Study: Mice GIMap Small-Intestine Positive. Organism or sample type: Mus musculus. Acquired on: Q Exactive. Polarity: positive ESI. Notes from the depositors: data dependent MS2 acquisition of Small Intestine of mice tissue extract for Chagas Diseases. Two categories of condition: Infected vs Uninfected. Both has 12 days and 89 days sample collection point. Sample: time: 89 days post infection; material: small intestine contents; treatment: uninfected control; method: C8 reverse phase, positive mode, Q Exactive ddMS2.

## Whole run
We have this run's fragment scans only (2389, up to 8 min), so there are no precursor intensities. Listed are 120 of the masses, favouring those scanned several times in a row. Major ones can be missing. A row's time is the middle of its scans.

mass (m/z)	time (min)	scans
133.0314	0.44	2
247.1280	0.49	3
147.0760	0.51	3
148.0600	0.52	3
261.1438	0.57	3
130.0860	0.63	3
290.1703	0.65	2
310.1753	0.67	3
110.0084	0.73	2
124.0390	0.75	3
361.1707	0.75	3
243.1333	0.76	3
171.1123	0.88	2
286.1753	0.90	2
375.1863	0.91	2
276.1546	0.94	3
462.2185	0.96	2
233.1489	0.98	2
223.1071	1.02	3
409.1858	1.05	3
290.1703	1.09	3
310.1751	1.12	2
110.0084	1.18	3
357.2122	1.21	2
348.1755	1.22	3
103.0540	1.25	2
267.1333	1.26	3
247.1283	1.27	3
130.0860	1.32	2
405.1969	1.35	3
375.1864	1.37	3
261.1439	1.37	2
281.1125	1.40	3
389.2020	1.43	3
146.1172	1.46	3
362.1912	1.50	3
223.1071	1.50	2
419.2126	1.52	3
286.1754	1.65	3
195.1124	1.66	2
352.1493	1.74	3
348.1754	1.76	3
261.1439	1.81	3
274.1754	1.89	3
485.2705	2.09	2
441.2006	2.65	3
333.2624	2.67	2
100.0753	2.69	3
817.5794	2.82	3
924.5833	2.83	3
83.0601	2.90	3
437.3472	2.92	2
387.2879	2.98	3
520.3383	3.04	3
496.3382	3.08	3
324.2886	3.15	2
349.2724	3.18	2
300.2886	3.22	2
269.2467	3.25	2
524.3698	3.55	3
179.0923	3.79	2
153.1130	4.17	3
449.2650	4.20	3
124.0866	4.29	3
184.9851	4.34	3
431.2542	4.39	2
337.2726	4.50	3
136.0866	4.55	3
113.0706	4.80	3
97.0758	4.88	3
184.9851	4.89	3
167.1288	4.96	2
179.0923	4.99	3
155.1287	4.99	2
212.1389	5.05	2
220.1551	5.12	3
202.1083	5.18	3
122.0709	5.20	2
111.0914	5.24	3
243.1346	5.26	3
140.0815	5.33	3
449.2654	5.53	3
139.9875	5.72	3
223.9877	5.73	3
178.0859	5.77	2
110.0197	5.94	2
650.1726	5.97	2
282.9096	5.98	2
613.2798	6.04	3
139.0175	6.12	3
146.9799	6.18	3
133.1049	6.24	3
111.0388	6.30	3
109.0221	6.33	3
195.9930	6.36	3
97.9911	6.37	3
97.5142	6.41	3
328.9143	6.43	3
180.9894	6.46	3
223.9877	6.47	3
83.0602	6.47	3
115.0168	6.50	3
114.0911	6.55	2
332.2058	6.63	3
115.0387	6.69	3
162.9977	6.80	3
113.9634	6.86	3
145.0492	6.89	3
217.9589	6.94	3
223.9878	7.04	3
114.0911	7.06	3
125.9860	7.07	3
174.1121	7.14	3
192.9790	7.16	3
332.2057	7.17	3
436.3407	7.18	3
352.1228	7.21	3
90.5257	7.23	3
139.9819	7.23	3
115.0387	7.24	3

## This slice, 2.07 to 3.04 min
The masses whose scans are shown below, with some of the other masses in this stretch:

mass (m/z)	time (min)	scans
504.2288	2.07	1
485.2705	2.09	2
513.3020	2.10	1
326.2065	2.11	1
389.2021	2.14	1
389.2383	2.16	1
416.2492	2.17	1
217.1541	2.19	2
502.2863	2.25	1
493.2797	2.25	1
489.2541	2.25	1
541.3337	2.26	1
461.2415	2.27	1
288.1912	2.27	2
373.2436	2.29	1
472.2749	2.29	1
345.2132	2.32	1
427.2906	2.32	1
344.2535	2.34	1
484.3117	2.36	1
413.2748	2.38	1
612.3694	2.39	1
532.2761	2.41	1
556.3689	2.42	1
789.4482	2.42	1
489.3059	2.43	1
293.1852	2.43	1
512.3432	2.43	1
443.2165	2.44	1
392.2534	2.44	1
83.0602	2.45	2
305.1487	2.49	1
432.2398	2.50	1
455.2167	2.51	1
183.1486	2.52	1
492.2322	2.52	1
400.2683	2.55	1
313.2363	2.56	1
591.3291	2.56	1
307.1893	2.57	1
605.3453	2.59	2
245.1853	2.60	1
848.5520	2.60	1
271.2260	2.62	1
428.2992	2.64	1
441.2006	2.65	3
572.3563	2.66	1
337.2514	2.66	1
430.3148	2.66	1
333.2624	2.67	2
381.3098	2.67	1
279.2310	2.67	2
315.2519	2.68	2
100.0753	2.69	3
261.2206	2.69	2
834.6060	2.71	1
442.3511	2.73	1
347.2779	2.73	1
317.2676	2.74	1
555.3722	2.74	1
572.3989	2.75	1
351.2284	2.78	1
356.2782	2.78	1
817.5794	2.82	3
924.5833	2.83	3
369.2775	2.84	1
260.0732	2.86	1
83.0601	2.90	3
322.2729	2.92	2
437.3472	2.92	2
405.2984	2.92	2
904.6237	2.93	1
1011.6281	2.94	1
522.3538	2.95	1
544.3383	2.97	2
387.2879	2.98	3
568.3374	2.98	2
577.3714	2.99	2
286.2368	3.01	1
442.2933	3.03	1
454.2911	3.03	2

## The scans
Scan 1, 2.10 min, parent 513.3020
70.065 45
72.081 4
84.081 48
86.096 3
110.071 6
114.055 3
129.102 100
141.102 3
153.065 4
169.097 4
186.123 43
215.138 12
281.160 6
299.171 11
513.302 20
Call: Ion formula probably C23H41N6O7+. This ion alone may not settle the call.
Fragment ions:
70.065: C4H8N+
84.081: C5H10N+
110.071: C5H8N3+
129.102: C6H13N2O+
186.123: C8H16N3O2+
215.138: C10H19N2O3+
281.160: C13H21N4O3+
299.171: C13H23N4O4+
513.302: C23H41N6O7+ (precursor)

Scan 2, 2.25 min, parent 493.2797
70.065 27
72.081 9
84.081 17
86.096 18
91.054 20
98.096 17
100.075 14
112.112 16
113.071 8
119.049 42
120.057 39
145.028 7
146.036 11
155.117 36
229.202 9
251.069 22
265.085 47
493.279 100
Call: C28H37N4O4+; most likely C28H36N4O4 as [M+H]+. No structure assigned.
Ranked candidates for C28H36N4O4 [M+H]+:
O=C1C2c3cc(ccc3OC2c2ccc(O)cc2)C2CC(O)=NCCCN1CCCCNCCCN2 (24%)
O=C1CC2NCCCNCCCCN(CCCN1)C(=O)C=Cc1ccc(O)c(c1)Oc1ccc2cc1 (20%)
O=C1CC2NCCCNCCCCN(CCCN1)C(=O)C1c3c(cccc32)OC1c1ccc(O)cc1 (6%)
O=C1CC2NCCCCNCCCN(CCCN1)C(=O)C1c3cc2ccc3OC1c1ccc(O)cc1 (3%)
none of these (47%)
Fragment ions:
70.065: C4H8N+
72.081: C4H10N+
84.081: C5H10N+
86.096: C5H12N+
91.054: C7H7+
98.096: C6H12N+
100.075: C5H10NO+
112.112: C7H14N+
113.071: C5H9N2O+
119.049: C8H7O+
120.057: C8H8O+•
145.028: C9H5O2+
146.036: C9H6O2+•
155.117: C8H15N2O+
229.202: C11H25N4O+
251.069: C16H11O3+
265.085: C17H13O3+
493.279: C28H37N4O4+ (precursor)

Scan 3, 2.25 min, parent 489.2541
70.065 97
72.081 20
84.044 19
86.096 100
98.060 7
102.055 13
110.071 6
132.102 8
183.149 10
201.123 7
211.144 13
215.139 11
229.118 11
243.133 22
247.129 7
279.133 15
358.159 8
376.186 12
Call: C21H37N4O9+; most likely C21H36N4O9 as [M+H]+. No structure assigned. Likely class: Polypeptides.
Fragment ions:
70.065: C4H8N+
72.081: C4H10N+
84.044: C4H6NO+
86.096: C5H12N+
98.060: C5H8NO+
102.055: C4H8NO2+
110.071: C5H8N3+
132.102: C6H14NO2+
183.149: C10H19N2O+
201.123: C9H17N2O3+
211.144: C11H19N2O2+
215.139: C10H19N2O3+
229.118: C10H17N2O4+
243.133: C11H19N2O4+
247.129: C10H19N2O5+
279.133: C14H19N2O4+
358.159: C15H24N3O7+
376.186: C19H26N3O5+

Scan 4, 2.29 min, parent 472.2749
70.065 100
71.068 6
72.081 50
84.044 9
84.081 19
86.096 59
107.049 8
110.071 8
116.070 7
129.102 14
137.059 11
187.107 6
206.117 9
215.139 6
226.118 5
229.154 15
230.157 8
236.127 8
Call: C21H38N5O7+; most likely C21H37N5O7 as [M+H]+. No structure assigned. This scan alone may not settle the call.
Fragment ions:
70.065: C4H8N+
72.081: C4H10N+
84.044: C4H6NO+
84.081: C5H10N+
86.096: C5H12N+
107.049: C7H7O+
110.071: C5H8N3+
116.070: C5H10NO2+
129.102: C6H13N2O+
137.059: C8H9O2+
187.107: C8H15N2O3+
206.117: C12H16NO2+
215.139: C10H19N2O3+
226.118: C10H16N3O3+
229.154: C11H21N2O3+
236.127: C13H18NO3+

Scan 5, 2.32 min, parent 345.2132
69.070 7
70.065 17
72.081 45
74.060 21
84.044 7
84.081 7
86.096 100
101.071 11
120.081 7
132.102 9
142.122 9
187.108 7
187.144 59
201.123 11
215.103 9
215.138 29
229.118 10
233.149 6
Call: C15H29N4O5+; most likely C15H28N4O5 as [M+H]+. No structure assigned. This scan alone may not settle the call.
Ranked candidates for C15H28N4O5 [M+H]+:
Val-Asn-Ile, CCC(C)C(NC(=O)C(CC(N)=O)NC(=O)C(N)C(C)C)C(=O)O (13%)
Val-Asn-Leu, CC(C)CC(NC(=O)C(CC(N)=O)NC(=O)C(N)C(C)C)C(=O)O (10%)
none of these (77%)
Fragment ions:
69.070: C5H9+
70.065: C4H8N+
72.081: C4H10N+
74.060: C3H8NO+
84.044: C4H6NO+
84.081: C5H10N+
86.096: C5H12N+
101.071: C4H9N2O+
120.081: C8H10N+
132.102: C6H14NO2+
142.122: C8H16NO+
187.108: C8H15N2O3+
187.144: C9H19N2O2+
201.123: C9H17N2O3+
215.138: C10H19N2O3+
229.118: C10H17N2O4+
233.149: C10H21N2O4+

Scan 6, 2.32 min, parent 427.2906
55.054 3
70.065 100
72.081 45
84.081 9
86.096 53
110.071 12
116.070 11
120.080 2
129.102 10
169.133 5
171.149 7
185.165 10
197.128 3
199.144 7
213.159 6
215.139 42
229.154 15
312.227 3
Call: C21H39N4O5+; most likely C21H38N4O5 as [M+H]+. No structure assigned. Likely class: Polypeptides.
Ranked candidates for C21H38N4O5 [M+H]+:
CC(C)CC(NC(=O)C(N)C(C)C)C(=O)N1CCCC1C(=O)NC(C(=O)O)C(C)C (15%)
CCC(C)C(NC(=O)C(N)C(C)C)C(=O)N1CCCC1C(=O)NC(C(=O)O)C(C)C (in silico) (7%)
none of these (78%)
Fragment ions:
70.065: C4H8N+
72.081: C4H10N+
84.081: C5H10N+
86.096: C5H12N+
110.071: C5H8N3+
116.070: C5H10NO2+
129.102: C6H13N2O+
169.133: C9H17N2O+
171.149: C9H19N2O+
185.165: C10H21N2O+
199.144: C10H19N2O2+
213.159: C11H21N2O2+
215.139: C10H19N2O3+
229.154: C11H21N2O3+

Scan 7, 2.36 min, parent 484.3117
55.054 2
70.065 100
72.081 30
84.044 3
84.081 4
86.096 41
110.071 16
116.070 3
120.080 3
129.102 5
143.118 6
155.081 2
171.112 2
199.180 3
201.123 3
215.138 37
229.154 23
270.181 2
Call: The ion is C23H42N5O6+.
Fragment ions:
70.065: C4H8N+
72.081: C4H10N+
86.096: C5H12N+
110.071: C5H8N3+
129.102: C6H13N2O+
143.118: C7H15N2O+
215.138: C10H19N2O3+
229.154: C11H21N2O3+

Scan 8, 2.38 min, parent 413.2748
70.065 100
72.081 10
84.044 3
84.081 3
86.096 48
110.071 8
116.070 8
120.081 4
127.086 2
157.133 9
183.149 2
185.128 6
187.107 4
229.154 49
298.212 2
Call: C20H37N4O5+; most likely C20H36N4O5 as [M+H]+. No structure assigned. Likely class: Polypeptides.
Fragment ions:
70.065: C4H8N+
72.081: C4H10N+
86.096: C5H12N+
110.071: C5H8N3+
116.070: C5H10NO2+
157.133: C8H17N2O+
185.128: C9H17N2O2+
187.107: C8H15N2O3+
229.154: C11H21N2O3+

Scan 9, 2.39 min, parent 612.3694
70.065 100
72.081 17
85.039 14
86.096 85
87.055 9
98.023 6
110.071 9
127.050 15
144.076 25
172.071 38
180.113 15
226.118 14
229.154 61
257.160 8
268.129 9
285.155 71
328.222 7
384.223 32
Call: C28H50N7O8+; most likely C28H49N7O8 as [M+H]+. No structure assigned.
Fragment ions:
70.065: C4H8N+
72.081: C4H10N+
85.039: C3H5N2O+
86.096: C5H12N+
87.055: C3H7N2O+
98.023: C4H4NO2+
110.071: C5H8N3+
127.050: C5H7N2O2+
144.076: C5H10N3O2+
172.071: C6H10N3O3+
180.113: C9H14N3O+
226.118: C10H16N3O3+
229.154: C11H21N2O3+
257.160: C11H21N4O3+
268.129: C12H18N3O4+
285.155: C12H21N4O4+
328.222: C16H30N3O4+
384.223: C17H30N5O5+

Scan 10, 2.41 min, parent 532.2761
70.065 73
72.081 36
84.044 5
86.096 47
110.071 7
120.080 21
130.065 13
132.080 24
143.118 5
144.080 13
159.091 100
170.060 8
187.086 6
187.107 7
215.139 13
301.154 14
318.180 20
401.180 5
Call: C26H38N5O7+; most likely C26H37N5O7 as [M+H]+. No structure assigned. Likely class: Polypeptides.
Ranked candidates for C26H37N5O7 [M+H]+:
CCC(C)C(NC(=O)C(Cc1c[nH]c2ccccc12)NC(=O)C(CC(=O)O)NC(=O)C(N)C(C)C)C(=O)O (in silico) (8%)
CC(C)CC(NC(=O)C(Cc1c[nH]c2ccccc12)NC(=O)C(CC(=O)O)NC(=O)C(N)C(C)C)C(=O)O (in silico) (4%)
none of these (88%)
Fragment ions:
70.065: C4H8N+
72.081: C4H10N+
84.044: C4H6NO+
86.096: C5H12N+
110.071: C5H8N3+
120.080: C8H10N+
130.065: C9H8N+
132.080: C9H10N+
143.118: C7H15N2O+
144.080: C10H10N+
159.091: C10H11N2+
170.060: C11H8NO+
187.086: C11H11N2O+
187.107: C8H15N2O3+
215.139: C10H19N2O3+
301.154: C17H21N2O3+
318.180: C17H24N3O3+

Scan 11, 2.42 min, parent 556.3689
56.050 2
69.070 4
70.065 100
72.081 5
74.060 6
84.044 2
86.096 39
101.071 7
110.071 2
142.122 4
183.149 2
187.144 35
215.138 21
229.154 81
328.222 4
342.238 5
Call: C27H50N5O7+; most likely C27H49N5O7 as [M+H]+. No structure assigned. Likely class: Polypeptides.
Fragment ions:
70.065: C4H8N+
72.081: C4H10N+
74.060: C3H8NO+
86.096: C5H12N+
101.071: C4H9N2O+
187.144: C9H19N2O2+
215.138: C10H19N2O3+
229.154: C11H21N2O3+
328.222: C16H30N3O4+
342.238: C17H32N3O4+

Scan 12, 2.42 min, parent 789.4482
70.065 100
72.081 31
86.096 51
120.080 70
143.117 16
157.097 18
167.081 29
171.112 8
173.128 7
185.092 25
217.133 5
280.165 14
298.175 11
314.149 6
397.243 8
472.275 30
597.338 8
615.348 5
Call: C38H61N8O10+; most likely C38H60N8O10 as [M+H]+. No structure assigned. Likely class: Polypeptides.
Fragment ions:
70.065: C4H8N+
72.081: C4H10N+
86.096: C5H12N+
120.080: C8H10N+
143.117: C7H15N2O+
157.097: C7H13N2O2+
167.081: C8H11N2O2+
171.112: C8H15N2O2+
173.128: C8H17N2O2+
185.092: C8H13N2O3+
217.133: C13H17N2O+
280.165: C14H22N3O3+
298.175: C14H24N3O4+
314.149: C17H20N3O3+
472.275: C21H38N5O7+
615.348: C31H47N6O7+

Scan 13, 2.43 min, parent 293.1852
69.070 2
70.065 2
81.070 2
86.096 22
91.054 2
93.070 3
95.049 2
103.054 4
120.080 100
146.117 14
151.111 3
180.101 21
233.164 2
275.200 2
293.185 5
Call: C16H25N2O3+; most likely C16H24N2O3 as [M+H]+. No structure assigned. Likely class: Carboxylic acids and derivatives.
Ranked candidates for C16H24N2O3 [M+H]+:
COC(=O)C(CC(C)C)NC(=O)C(N)Cc1ccccc1 (46%)
COC(=O)C(Cc1ccccc1)NC(=O)C(N)CC(C)C (7%)
CCC(C)C(NC(=O)C(N)Cc1ccccc1)C(=O)OC (in silico) (3%)
none of these (44%)
Fragment ions:
86.096: C5H12N+
120.080: C8H10N+
146.117: C7H16NO2+
180.101: C10H14NO2+
293.185: C16H25N2O3+ (precursor)

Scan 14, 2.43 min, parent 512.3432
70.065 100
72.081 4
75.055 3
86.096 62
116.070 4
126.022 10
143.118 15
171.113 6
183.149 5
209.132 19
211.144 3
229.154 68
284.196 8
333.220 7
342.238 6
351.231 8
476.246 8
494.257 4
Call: C25H46N5O6+; most likely C25H45N5O6 as [M+H]+. No structure assigned.
Fragment ions:
70.065: C4H8N+
86.096: C5H12N+
143.118: C7H15N2O+
171.113: C8H15N2O2+
183.149: C10H19N2O+
209.132: C16H17+
229.154: C11H21N2O3+
284.196: C14H26N3O3+
342.238: C17H32N3O4+

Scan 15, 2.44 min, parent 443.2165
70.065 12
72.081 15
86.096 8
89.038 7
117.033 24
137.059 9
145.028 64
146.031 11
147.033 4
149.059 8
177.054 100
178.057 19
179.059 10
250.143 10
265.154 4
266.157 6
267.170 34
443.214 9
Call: The ion is C24H31N2O6+. Likely class: Cinnamic acids and derivatives.
Fragment ions:
70.065: C4H8N+
72.081: C4H10N+
86.096: C5H12N+
89.038: C7H5+
117.033: C8H5O+
137.059: C8H9O2+
145.028: C9H5O2+
149.059: C9H9O2+
177.054: C10H9O3+
250.143: C14H20NO3+
265.154: C14H21N2O3+
267.170: C14H23N2O3+
443.214: C24H31N2O6+ (precursor)

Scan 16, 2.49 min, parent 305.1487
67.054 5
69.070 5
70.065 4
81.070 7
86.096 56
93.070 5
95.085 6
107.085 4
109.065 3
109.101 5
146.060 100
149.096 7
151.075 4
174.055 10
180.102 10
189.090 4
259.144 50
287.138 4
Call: C16H21N2O4+; most likely C16H20N2O4 as [M+H]+. No structure assigned. Likely class: Carboxylic acids and derivatives.
Ranked candidates for C16H20N2O4 [M+H]+:
CCC(C)C(NC(=O)CC1C(=O)Nc2ccccc21)C(=O)O (in silico) (12%)
none of these (88%)
Fragment ions:
67.054: C5H7+
69.070: C5H9+
81.070: C6H9+
86.096: C5H12N+
93.070: C7H9+
95.085: C7H11+
107.085: C8H11+
109.101: C8H13+
146.060: C9H8NO+
149.096: C10H13O+
174.055: C10H8NO2+
180.102: C10H14NO2+
259.144: C15H19N2O2+

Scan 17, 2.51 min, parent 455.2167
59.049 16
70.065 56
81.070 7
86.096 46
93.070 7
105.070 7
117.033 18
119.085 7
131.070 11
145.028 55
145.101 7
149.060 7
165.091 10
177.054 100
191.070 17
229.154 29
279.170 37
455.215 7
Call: C25H31N2O6+; most likely C25H30N2O6 as [M+H]+. No structure assigned. This scan alone may not settle the call.
Fragment ions:
59.049: C3H7O+
70.065: C4H8N+
81.070: C6H9+
86.096: C5H12N+
93.070: C7H9+
105.070: C8H9+
117.033: C8H5O+
119.085: C9H11+
131.070: C6H11O3+
145.028: C9H5O2+
145.101: C11H13+
149.060: C9H9O2+
165.091: C10H13O2+
177.054: C10H9O3+
191.070: C11H11O3+
229.154: C11H21N2O3+
279.170: C15H23N2O3+
455.215: C25H31N2O6+ (precursor)

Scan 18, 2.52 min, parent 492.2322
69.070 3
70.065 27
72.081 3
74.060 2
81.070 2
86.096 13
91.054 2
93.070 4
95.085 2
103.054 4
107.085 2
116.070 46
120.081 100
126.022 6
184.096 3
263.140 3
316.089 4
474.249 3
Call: C24H34N3O8+; most likely C24H33N3O8 as [M+H]+. No structure assigned.
Fragment ions:
70.065: C4H8N+
86.096: C5H12N+
116.070: C5H10NO2+
120.081: C8H10N+

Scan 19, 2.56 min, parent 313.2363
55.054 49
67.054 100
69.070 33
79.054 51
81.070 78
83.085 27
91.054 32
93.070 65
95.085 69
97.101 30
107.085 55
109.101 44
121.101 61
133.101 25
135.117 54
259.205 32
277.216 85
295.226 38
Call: Level 3: C18H32O4 | [M+H]+ | FA 18:2;O2 or isomer.
Fragment ions:
55.054: C4H7+
67.054: C5H7+
69.070: C5H9+
81.070: C6H9+
83.085: C6H11+
93.070: C7H9+
95.085: C7H11+
107.085: C8H11+
109.101: C8H13+
121.101: C9H13+
133.101: C10H13+
135.117: C10H15+

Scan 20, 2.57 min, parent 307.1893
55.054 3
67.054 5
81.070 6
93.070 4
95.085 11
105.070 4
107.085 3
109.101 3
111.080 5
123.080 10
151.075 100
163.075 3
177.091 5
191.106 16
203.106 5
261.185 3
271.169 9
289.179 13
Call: The ion is C18H27O4+.
Fragment ions:
67.054: C5H7+
81.070: C6H9+
95.085: C7H11+
111.080: C7H11O+
123.080: C8H11O+
151.075: C9H11O2+
177.091: C11H13O2+
191.106: C12H15O2+
203.106: C13H15O2+
271.169: C18H23O2+
289.179: C18H25O3+

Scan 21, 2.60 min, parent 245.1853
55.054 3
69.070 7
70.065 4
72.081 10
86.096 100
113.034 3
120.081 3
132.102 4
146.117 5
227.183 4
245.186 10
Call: Level 2: H-Leu-Ile-OH | C12H24N2O3 | [M+H]+ | CCC(C)C(NC(=O)C(N)CC(C)C)C(=O)O Stereochemistry is not determined. Class: Organic acids and derivatives > Carboxylic acids and derivatives.
Fragment ions:
55.054: C4H7+
69.070: C5H9+
70.065: C4H8N+
72.081: C4H10N+
86.096: C5H12N+
120.081: C8H10N+
132.102: C6H14NO2+
146.117: C7H16NO2+
245.186: C12H25N2O3+ (precursor)

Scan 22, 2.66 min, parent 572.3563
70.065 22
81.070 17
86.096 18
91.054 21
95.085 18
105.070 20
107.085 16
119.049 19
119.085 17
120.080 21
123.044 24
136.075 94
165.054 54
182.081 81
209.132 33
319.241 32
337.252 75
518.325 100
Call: C33H49NO7, seen as [M+H]+. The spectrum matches Tyr-CA, CC(CCC(=O)NC(Cc1ccc(O)cc1)C(=O)O)C1CCC2C3C(O)CC4CC(O)CCC4(C)C3CC(O)C12C (MSI level 2). Stereochemistry is not determined.
Fragment ions:
81.070: C6H9+
91.054: C7H7+ benzyl/tropylium
95.085: C7H11+
105.070: C8H9+
107.085: C8H11+
119.049: C8H7O+
119.085: C9H11+
123.044: C7H7O2+
136.075: C8H10NO+ tyrosine immonium
165.054: C9H9O3+
182.081: C9H12NO3+
209.132: C16H17+
319.241: C24H31+
337.252: C24H33O+
518.325: C33H44NO4+

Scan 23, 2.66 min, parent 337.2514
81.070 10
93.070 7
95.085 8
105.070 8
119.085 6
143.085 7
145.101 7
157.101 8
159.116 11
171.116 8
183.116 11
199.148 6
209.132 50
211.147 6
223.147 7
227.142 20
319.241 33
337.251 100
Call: Ion formula probably C24H33O+.
Fragment ions:
81.070: C6H9+
93.070: C7H9+
95.085: C7H11+
105.070: C8H9+
119.085: C9H11+
143.085: C11H11+
145.101: C11H13+
157.101: C12H13+
159.116: C12H15+
171.116: C13H15+
183.116: C14H15+
199.148: C15H19+
209.132: C16H17+
211.147: C16H19+
223.147: C17H19+
227.142: C16H19O+
319.241: C24H31+
337.251: C24H33O+ (precursor)

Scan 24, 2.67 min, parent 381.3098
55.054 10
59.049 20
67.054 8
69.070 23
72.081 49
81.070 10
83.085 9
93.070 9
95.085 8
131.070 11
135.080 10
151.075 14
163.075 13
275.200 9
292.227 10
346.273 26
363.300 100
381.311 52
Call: Ion formula probably C22H41N2O3+.
Fragment ions:
55.054: C4H7+
59.049: C3H7O+
67.054: C5H7+
69.070: C5H9+
72.081: C4H10N+
81.070: C6H9+
83.085: C6H11+
93.070: C7H9+
95.085: C7H11+
131.070: C6H11O3+
135.080: C9H11O+
151.075: C9H11O2+
163.075: C10H11O2+
292.227: C18H30NO2+
346.273: C22H36NO2+
363.300: C22H39N2O2+
381.311: C22H41N2O3+ (precursor)

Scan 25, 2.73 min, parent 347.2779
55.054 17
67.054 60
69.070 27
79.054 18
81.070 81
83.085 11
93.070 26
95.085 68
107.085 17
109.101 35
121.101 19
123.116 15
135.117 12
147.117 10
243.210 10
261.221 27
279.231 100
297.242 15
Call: C19H39O5+; most likely C19H38O5 as [M+H]+. No structure assigned. Likely class: Fatty Acyls.
Ranked candidates for C19H38O5 [M+H]+:
methyl 9,10,18-trihydroxyoctadecanoate, COC(=O)CCCCCCCC(O)C(O)CCCCCCCCO (4%)
9,18-dihydroxy-10-methoxyoctadecanoic acid, COC(CCCCCCCCO)C(O)CCCCCCCC(=O)O (4%)
10,18-dihydroxy-9-methoxyoctadecanoic acid, COC(CCCCCCCC(=O)O)C(O)CCCCCCCCO (4%)
none of these (88%)
Fragment ions:
55.054: C4H7+
67.054: C5H7+
69.070: C5H9+
79.054: C6H7+
81.070: C6H9+
83.085: C6H11+
93.070: C7H9+
95.085: C7H11+
107.085: C8H11+
109.101: C8H13+
121.101: C9H13+
123.116: C9H15+
135.117: C10H15+
147.117: C11H15+
243.210: C18H27+
261.221: C18H29O+
279.231: C18H31O2+
297.242: C18H33O3+

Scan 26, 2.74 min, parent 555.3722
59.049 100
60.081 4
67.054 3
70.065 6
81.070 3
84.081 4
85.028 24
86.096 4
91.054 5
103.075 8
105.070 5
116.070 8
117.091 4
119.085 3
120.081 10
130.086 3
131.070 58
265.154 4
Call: The ion is C27H55O11+.
Fragment ions:
59.049: C3H7O+
85.028: C4H5O2+
91.054: C7H7+
103.075: C5H11O2+
105.070: C8H9+
117.091: C6H13O2+
131.070: C6H11O3+

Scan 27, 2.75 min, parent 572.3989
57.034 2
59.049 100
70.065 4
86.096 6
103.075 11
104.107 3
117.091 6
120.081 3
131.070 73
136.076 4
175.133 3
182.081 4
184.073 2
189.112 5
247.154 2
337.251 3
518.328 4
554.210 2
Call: C27H58NO11+; most likely C27H54O11 as [M+NH4]+. No structure assigned.
Ranked candidates for C27H54O11 [M+NH4]+:
CC(O)COC(C)COC(C)COC(C)COC(C)COC(C)COC(C)COC(C)COC(C)C(=O)O (in silico) (10%)
CC(O)COC(C)COC(C)COC(C)C(=O)OC(C)COC(C)COC(C)COC(C)COC(C)CO (8%)
CC(O)COC(C)COC(C)COC(C)COC(C)COC(C)COC(C)COC(C)COCCC(=O)O (7%)
none of these (75%)
Fragment ions:
59.049: C3H7O+
103.075: C5H11O2+
117.091: C6H13O2+
131.070: C6H11O3+
189.112: C9H17O4+

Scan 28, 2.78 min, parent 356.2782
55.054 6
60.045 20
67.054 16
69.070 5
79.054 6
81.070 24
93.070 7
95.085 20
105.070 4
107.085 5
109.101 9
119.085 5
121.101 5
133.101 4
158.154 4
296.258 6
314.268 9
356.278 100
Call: The ion is C20H38NO4+.
Fragment ions:
55.054: C4H7+
60.045: C2H6NO+
67.054: C5H7+
69.070: C5H9+
79.054: C6H7+
81.070: C6H9+
93.070: C7H9+
95.085: C7H11+
105.070: C8H9+
107.085: C8H11+
109.101: C8H13+
119.085: C9H11+
121.101: C9H13+
133.101: C10H13+
158.154: C9H20NO+
296.258: C18H34NO2+
314.268: C18H36NO3+
356.278: C20H38NO4+ (precursor)

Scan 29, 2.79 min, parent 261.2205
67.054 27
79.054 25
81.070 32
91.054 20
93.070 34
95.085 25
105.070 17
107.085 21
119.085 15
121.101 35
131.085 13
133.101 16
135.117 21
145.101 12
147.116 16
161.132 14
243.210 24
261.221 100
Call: The ion is C18H29O+.
Fragment ions:
67.054: C5H7+
79.054: C6H7+
81.070: C6H9+
91.054: C7H7+
93.070: C7H9+
95.085: C7H11+
105.070: C8H9+
107.085: C8H11+
119.085: C9H11+
121.101: C9H13+
131.085: C10H11+
133.101: C10H13+
135.117: C10H15+
145.101: C11H13+
147.116: C11H15+
161.132: C12H17+
243.210: C18H27+
261.221: C18H29O+ (precursor)

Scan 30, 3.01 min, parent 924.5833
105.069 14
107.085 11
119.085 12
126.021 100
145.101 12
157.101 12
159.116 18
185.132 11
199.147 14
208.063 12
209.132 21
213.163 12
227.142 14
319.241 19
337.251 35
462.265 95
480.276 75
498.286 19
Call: Low-mass fragments fit 159.116 C12H15+, 157.101 C12H13+, 145.101 C11H13+, 119.085 C9H11+, 107.085 C8H11+, 105.069 C8H9+. No formula scored well. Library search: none.

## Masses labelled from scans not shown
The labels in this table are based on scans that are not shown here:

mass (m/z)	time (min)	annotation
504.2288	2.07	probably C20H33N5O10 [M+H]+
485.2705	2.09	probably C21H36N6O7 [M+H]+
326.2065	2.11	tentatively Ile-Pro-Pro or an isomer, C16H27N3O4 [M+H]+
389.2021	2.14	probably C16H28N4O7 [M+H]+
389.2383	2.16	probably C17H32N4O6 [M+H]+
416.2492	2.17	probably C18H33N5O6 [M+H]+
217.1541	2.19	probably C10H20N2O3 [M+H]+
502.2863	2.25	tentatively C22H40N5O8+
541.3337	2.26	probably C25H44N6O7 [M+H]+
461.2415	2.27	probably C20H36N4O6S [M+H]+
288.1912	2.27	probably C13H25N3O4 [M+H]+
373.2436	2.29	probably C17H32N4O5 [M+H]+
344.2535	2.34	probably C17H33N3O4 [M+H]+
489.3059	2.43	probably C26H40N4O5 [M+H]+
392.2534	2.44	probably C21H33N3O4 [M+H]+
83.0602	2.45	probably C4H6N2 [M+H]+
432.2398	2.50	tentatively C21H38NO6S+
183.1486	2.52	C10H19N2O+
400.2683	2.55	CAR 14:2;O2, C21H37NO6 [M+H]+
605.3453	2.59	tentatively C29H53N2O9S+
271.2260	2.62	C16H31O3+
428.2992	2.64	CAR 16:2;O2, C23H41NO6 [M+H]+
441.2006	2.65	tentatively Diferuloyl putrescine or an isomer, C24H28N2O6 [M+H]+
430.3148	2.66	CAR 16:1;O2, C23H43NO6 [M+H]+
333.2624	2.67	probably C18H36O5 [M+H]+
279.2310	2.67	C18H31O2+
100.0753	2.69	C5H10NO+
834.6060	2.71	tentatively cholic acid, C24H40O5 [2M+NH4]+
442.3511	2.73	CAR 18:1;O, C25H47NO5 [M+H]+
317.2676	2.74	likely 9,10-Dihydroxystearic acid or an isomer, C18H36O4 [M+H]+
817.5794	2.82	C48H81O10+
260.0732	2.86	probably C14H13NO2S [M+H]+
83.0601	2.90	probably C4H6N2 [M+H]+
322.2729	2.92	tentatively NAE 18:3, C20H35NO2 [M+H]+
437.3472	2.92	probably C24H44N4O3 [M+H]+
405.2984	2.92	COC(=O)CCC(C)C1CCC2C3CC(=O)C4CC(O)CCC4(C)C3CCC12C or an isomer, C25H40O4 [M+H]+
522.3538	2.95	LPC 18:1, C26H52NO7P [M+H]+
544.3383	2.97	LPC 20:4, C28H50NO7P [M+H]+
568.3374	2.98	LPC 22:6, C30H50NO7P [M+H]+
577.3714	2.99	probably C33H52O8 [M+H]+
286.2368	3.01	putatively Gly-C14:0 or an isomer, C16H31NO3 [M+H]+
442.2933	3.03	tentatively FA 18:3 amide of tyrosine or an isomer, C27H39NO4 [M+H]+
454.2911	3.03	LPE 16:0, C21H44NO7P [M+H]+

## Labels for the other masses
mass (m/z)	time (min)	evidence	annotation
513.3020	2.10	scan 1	tentatively C23H41N6O7+
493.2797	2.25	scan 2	probably C28H36N4O4 [M+H]+
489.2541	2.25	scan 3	probably C21H36N4O9 [M+H]+
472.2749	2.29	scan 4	probably C21H37N5O7 [M+H]+
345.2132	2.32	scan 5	probably C15H28N4O5 [M+H]+
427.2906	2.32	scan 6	probably C21H38N4O5 [M+H]+
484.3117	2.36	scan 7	C23H42N5O6+
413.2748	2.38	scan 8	probably C20H36N4O5 [M+H]+
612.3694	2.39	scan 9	probably C28H49N7O8 [M+H]+
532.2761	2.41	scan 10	probably C26H37N5O7 [M+H]+
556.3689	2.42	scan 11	probably C27H49N5O7 [M+H]+
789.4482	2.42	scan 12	probably C38H60N8O10 [M+H]+
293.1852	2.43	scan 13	probably C16H24N2O3 [M+H]+
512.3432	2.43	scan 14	probably C25H45N5O6 [M+H]+
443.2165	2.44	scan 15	C24H31N2O6+
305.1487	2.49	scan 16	probably C16H20N2O4 [M+H]+
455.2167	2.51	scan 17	probably C25H30N2O6 [M+H]+
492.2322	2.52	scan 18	probably C24H33N3O8 [M+H]+
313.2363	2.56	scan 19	tentatively FA 18:2;O2 or an isomer, C18H32O4 [M+H]+
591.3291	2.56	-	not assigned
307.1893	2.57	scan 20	C18H27O4+
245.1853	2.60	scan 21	putatively H-Leu-Ile-OH or an isomer, C12H24N2O3 [M+H]+
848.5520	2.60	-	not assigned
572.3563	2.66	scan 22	putatively Tyr-CA, C33H49NO7 [M+H]+
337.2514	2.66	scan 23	tentatively C24H33O+
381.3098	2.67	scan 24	tentatively C22H41N2O3+
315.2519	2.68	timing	probably [M+H-H2O]+ of the molecule that gives 333.2624 (C18H36O5)
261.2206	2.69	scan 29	C18H29O+
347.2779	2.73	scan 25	probably C19H38O5 [M+H]+
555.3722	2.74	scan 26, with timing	probably [M+H]+ of the molecule that gives 572.3989 (C27H54O11)
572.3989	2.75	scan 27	probably C27H54O11 [M+NH4]+
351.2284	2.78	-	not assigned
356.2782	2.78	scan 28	C20H38NO4+
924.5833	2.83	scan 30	not assigned
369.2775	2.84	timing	probably [M+H-2H2O]+ of the molecule that gives 405.2984 (C25H40O4)
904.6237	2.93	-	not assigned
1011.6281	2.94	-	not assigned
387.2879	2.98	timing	probably [M+H-H2O]+ of the molecule that gives 405.2984 (C25H40O4)

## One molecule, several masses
- At 2.67 min, 2 masses probably come from one molecule, C18H36O5: 333.2624 [M+H]+ and 315.2519 [M+H-H2O]+.
- At 2.75 min, 2 masses probably come from one molecule, C27H54O11: 572.3989 [M+NH4]+ and 555.3722 [M+H]+.
- At 2.92 min, 3 masses probably come from one molecule, COC(=O)CCC(C)C1CCC2C3CC(=O)C4CC(O)CCC4(C)C3CCC12C or an isomer (C25H40O4): 405.2984 [M+H]+, 387.2879 [M+H-H2O]+ and 369.2775 [M+H-2H2O]+.